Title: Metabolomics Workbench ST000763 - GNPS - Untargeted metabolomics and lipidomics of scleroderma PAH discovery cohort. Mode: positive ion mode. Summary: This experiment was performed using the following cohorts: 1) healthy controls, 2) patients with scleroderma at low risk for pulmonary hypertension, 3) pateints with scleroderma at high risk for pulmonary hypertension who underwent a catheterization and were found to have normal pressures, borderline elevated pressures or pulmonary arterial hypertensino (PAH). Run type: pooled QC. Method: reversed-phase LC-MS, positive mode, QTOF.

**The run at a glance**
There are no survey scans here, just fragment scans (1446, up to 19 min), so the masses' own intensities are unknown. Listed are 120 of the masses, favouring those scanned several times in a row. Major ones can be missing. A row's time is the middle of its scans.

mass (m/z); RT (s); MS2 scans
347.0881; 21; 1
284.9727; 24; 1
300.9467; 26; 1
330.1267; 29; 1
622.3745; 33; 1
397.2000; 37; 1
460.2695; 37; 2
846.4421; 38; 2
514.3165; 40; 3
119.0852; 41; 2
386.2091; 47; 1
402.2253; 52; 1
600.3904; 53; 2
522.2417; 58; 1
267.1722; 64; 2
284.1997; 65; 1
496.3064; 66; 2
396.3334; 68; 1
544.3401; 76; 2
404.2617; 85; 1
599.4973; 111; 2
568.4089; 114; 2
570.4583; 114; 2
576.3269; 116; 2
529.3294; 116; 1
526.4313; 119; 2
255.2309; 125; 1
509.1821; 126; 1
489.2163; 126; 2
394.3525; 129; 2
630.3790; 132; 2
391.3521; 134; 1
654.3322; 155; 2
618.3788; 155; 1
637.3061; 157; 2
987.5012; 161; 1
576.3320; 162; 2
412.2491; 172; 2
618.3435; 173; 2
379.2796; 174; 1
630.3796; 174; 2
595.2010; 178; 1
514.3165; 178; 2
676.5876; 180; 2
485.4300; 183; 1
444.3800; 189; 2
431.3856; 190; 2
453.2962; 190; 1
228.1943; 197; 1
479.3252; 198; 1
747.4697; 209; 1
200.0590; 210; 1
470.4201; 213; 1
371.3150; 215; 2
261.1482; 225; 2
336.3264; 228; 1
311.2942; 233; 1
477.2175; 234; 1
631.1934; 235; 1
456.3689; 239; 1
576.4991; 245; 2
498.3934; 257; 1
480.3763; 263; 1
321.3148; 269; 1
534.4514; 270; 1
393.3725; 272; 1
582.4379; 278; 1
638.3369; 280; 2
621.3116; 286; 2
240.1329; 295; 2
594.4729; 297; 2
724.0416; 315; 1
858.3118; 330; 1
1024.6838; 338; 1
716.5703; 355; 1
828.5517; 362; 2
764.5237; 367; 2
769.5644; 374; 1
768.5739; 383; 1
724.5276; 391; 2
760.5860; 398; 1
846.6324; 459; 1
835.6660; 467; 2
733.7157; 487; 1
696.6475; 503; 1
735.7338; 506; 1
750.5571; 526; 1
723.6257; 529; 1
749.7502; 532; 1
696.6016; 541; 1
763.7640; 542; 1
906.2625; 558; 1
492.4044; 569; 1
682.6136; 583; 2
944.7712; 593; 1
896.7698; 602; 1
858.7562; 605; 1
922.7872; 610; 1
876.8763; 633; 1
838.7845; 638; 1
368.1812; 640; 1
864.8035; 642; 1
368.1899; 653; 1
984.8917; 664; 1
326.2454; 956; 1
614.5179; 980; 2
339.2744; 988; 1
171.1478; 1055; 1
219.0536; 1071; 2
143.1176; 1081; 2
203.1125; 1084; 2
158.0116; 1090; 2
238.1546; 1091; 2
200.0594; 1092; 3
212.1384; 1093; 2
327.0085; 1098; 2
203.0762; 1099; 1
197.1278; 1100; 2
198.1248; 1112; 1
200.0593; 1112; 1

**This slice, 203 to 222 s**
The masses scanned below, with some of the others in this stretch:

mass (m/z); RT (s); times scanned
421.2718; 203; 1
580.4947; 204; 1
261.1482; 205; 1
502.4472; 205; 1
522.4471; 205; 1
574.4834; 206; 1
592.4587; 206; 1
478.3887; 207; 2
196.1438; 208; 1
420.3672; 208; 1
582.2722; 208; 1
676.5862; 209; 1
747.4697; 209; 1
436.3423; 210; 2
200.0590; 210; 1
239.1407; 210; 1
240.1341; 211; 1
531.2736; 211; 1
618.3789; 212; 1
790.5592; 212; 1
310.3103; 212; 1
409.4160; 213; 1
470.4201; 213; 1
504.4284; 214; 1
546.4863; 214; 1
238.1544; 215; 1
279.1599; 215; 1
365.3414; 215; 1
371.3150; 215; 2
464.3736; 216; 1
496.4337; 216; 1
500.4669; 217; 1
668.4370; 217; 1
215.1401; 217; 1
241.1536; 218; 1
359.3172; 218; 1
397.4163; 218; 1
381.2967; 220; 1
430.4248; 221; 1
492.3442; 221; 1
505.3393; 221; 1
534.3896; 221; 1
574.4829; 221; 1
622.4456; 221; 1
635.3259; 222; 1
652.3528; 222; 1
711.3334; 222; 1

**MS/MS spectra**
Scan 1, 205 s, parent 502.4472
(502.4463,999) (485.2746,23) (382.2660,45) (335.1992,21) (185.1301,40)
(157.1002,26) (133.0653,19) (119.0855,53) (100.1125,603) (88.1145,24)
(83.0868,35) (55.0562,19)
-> Low-mass fragments fit 119.0855 C9H11+, 100.1125 C6H14N+. Tentative formulas, best first: C29H60NO5+, score 0.34. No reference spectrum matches.

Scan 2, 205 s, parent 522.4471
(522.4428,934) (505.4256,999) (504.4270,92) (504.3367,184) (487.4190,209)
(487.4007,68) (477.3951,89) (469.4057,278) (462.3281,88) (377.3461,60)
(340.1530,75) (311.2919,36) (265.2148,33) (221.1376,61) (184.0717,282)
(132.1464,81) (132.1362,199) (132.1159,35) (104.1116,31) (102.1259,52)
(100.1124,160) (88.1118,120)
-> Low-mass fragments fit 100.1124 C6H14N+, 88.1118 C5H14N+. Formula: undetermined. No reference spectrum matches.

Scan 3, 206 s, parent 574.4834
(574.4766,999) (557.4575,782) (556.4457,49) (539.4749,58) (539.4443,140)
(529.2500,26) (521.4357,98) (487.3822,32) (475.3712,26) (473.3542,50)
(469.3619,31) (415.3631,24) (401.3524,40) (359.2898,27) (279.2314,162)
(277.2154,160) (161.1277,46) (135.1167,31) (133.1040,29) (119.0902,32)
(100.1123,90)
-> Precursor loses NH3 to 557.4575, H2O + NH3 to 539.4443. Tentative formulas, best first: C36H64NO4+, score 0.93. Assuming C36H64NO4+: peaks explained: 557.4575 C36H61O4+, 539.4443 C36H59O3+, 521.4357 C36H57O2+, 279.2314 C18H31O2+, 277.2154 C18H29O2+. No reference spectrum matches.

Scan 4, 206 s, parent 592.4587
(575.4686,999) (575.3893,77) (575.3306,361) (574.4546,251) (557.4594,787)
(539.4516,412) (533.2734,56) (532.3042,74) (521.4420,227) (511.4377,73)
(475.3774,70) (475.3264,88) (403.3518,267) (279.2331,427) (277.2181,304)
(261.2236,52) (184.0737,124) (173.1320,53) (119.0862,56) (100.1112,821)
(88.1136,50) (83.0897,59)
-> Low-mass fragments fit 173.1320 C13H17+, 119.0862 C9H11+, 100.1112 C6H14N+. Formula: undetermined. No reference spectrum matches.

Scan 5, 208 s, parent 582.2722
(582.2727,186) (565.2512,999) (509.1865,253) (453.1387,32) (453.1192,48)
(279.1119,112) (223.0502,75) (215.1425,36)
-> Best ion formula, uncertain: C29H46NO7P2+.

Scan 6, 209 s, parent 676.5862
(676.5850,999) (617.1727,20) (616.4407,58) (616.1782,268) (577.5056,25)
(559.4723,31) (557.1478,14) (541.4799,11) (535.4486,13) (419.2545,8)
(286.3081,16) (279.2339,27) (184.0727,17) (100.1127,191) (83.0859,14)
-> Low-mass fragments fit 100.1127 C6H14N+, 83.0859 C6H11+. Formula: undetermined. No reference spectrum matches.

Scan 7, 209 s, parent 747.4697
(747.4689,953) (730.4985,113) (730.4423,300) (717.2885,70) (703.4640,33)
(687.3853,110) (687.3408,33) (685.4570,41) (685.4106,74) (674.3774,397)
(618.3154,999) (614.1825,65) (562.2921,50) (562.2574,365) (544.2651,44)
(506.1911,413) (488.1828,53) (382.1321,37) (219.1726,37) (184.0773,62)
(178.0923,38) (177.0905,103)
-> Precursor loses NH3 to 730.4423. Tentative formulas, best first: C43H63N4O7+, score 0.33. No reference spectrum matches.

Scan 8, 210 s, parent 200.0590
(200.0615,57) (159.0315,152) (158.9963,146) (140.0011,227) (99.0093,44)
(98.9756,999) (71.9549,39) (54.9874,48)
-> Probably not a sample metabolite as such: calcium adduct ion, CaC7H14NO3+.

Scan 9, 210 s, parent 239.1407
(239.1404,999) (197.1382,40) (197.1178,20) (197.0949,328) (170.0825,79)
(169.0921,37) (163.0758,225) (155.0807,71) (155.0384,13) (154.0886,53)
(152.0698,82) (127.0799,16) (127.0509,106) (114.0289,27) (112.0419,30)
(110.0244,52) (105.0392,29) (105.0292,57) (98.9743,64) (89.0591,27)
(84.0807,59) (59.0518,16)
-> Low-mass fragments fit 110.0244 C5H4NO2+, 89.0591 C4H9O2+, 84.0807 C5H10N+. Possible markers: 84.0807 (lysine or pipecolate immonium). Formula: undetermined. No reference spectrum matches.

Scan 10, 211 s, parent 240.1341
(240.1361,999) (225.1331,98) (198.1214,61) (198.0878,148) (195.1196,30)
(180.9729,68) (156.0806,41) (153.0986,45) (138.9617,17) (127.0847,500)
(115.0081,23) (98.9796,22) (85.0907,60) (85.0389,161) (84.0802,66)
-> Precursor loses C3H6 to 198.0878. Low-mass fragments fit 85.0389 C3H5N2O+, 84.0802 C5H10N+. Formula: undetermined. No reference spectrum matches.

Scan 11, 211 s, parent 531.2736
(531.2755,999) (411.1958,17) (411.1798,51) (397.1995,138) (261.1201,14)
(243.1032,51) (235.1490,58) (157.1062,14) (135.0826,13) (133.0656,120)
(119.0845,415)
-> Best ion formula, uncertain: C33H39O6+. Another ion of the same compound would help confirm this.
Assigned peaks: 531.2755 = C33H39O6+ precursor; 411.1958 = C28H27O3+; 411.1798 = C24H27O6+; 397.1995 = C24H29O5+; 235.1490 = C18H19+; 133.0656 = C9H9O+; 119.0845 = C9H11+

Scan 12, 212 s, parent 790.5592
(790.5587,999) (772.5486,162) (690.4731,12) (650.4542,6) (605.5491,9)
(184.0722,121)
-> Best ion formula, uncertain: C42H81NO10P+. Class: Glycerophospholipids.
Assigned peaks: 790.5587 = C42H81NO10P+ precursor; 772.5486 = C42H79NO9P+ (H2O lost); 690.4731 = C36H69NO9P+; 605.5491 = C39H73O4+; 184.0722 = C5H15NO4P+

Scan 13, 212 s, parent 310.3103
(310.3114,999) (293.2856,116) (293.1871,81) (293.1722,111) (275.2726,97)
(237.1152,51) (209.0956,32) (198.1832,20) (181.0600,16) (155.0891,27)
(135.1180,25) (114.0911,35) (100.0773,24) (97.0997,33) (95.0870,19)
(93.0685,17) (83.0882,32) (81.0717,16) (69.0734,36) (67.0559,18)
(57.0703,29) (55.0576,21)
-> Ion formula C20H40NO+; adduct and structure open.

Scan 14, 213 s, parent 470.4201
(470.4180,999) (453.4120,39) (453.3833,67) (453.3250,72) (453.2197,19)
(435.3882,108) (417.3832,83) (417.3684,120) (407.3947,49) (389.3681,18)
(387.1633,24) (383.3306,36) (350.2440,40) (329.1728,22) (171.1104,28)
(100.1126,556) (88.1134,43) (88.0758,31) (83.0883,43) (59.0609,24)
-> Ion formula C28H56NO4+; adduct and structure open. A better scan would help confirm this.
Structure candidates for C28H55NO4 [M+H]+, most likely first: CCCCCCCCCCCCCCCCCCOC(=O)C(CC(C)C)N(C)C(=O)OCC, p=0.05; CCCCCCCCCCCCCCCCCOC(=O)C(CC(C)C)N(C)C(=O)OCCC, p=0.05; CCCCCCCCCCCCCCCOC(=O)C(CC(C)C)N(C)C(=O)OCC(C)(C)C, p=0.04; CCCCCCCCCCCCCCCCOC(=O)C(CC(C)C)N(C)C(=O)OCC(C)C, p=0.04; CCCCCCCCCCCCCCCCOC(=O)C(CC(C)C)N(C)C(=O)OCCCC, p=0.03; none of these, p=0.79
Assigned peaks: 470.4180 = C28H56NO4+ precursor; 100.1126 = C6H14N+; 88.0758 = C4H10NO+

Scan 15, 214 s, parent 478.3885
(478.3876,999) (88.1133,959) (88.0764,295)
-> Ion formula C29H52NO4+; adduct and structure open. A better scan would help confirm this.

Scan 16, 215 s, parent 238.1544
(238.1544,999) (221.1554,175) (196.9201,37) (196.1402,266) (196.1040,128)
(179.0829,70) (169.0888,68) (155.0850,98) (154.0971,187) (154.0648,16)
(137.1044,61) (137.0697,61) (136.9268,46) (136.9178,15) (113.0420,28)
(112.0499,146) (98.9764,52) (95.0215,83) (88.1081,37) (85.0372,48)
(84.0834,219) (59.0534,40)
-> Best ion formula, uncertain: C12H20N3O2+. A better scan would help confirm this.

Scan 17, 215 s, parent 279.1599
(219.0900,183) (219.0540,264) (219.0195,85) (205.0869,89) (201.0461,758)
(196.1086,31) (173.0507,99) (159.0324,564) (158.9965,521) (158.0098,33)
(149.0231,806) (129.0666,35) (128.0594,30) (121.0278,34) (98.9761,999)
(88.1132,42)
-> Probably not a sample metabolite as such: calcium adduct ion, CaC10H27N2O4+.

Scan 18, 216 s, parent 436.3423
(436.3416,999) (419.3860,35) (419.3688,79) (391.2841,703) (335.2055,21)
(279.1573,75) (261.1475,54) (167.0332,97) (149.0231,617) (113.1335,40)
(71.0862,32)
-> Ion C26H46NO4+, likely [M+NH4]+ of C26H42O4; structure open. A better scan would help confirm this.
Assigned peaks: 436.3416 = C26H46NO4+ precursor; 391.2841 = C24H39O4+ (C2H7N lost); 167.0332 = C8H7O4+; 149.0231 = C8H5O3+; 71.0862 = C5H11+

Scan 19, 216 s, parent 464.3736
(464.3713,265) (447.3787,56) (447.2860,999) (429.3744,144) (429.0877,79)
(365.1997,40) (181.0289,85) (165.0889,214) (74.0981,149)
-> Best ion formula, uncertain: C28H50NO4+. A better scan would help confirm this. Some main peaks are unassigned, so the spectrum may be mixed.

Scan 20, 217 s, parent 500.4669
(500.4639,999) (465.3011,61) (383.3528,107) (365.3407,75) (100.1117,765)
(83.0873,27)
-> Tentative formulas, best first: C30H62NO4+, score 0.72. Assuming C30H62NO4+: assigned ions: 383.3528 C24H47O3+, 100.1117 C6H14N+. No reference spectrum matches.

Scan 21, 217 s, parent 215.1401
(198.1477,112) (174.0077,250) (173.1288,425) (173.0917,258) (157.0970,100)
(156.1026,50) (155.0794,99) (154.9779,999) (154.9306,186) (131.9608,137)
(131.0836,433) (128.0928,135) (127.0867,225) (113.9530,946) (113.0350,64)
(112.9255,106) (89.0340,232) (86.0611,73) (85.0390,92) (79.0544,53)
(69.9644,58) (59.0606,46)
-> Precursor loses C2H2O to 173.1288. Low-mass fragments fit 173.0917 C7H13N2O3+, 127.0867 C6H11N2O+, 85.0390 C3H5N2O+, 79.0544 C6H7+. Formula: undetermined. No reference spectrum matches.

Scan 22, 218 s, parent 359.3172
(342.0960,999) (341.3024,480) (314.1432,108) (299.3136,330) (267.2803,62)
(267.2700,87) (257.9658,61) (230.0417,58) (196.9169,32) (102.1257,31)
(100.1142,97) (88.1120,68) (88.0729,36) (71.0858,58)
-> Ion formula C21H43O4+; adduct and structure open. A better scan would help confirm this.

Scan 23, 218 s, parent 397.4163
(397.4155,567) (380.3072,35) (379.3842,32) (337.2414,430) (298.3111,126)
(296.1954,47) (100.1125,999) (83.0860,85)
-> Ion formula C25H53N2O+; adduct and structure open.
Structure candidates for C25H52N2O [M+H]+, most likely first: CCCCCCCCCCCCCCCCCCC(=O)NCCCCCCN (in silico), p=0.14; none of these, p=0.86
Assigned peaks: 397.4155 = C25H53N2O+ precursor; 298.3111 = C19H40NO+ (C6H13N lost); 100.1125 = C6H14N+; 83.0860 = C6H11+

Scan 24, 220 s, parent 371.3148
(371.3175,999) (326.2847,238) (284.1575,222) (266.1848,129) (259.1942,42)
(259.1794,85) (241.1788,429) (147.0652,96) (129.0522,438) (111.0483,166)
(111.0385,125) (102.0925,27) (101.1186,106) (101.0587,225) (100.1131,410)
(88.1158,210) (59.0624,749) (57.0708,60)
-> Ion formula C22H43O4+; adduct and structure open. A better scan would help confirm this.

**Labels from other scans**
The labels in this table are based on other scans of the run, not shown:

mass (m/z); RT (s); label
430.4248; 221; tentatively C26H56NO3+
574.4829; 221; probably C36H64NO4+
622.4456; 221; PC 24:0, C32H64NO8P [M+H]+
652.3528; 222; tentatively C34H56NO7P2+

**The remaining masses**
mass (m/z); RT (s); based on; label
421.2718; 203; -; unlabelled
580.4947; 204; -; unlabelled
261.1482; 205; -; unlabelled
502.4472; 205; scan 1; unlabelled
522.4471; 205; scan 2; unlabelled
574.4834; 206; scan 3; unlabelled
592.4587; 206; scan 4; unlabelled
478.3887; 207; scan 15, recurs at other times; probably C29H52NO4+ (perhaps background, or a peak's tail)
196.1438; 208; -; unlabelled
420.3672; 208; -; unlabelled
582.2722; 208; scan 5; tentatively C29H46NO7P2+
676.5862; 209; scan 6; unlabelled
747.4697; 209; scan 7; unlabelled
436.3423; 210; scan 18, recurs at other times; probably C26H42O4 [M+NH4]+ (perhaps background, or a peak's tail)
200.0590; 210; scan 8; probably a calcium adduct ion
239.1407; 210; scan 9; unlabelled
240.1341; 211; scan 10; unlabelled
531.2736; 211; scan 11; tentatively C33H39O6+
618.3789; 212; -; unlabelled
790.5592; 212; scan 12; tentatively C42H81NO10P+
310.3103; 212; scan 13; probably C20H40NO+
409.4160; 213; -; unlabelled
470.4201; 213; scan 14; probably C28H56NO4+
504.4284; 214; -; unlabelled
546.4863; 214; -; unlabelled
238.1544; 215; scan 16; tentatively C12H20N3O2+
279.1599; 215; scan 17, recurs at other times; probably a calcium adduct ion (perhaps background, or a peak's tail)
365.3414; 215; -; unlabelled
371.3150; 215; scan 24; probably C22H43O4+
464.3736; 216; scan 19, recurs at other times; tentatively C28H50NO4+ (the spectrum may be mixed) (perhaps background, or a peak's tail)
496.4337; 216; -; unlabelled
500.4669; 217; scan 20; unlabelled
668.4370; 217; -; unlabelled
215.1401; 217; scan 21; unlabelled
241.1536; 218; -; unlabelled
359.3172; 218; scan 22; probably C21H43O4+
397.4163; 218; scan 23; C25H53N2O+
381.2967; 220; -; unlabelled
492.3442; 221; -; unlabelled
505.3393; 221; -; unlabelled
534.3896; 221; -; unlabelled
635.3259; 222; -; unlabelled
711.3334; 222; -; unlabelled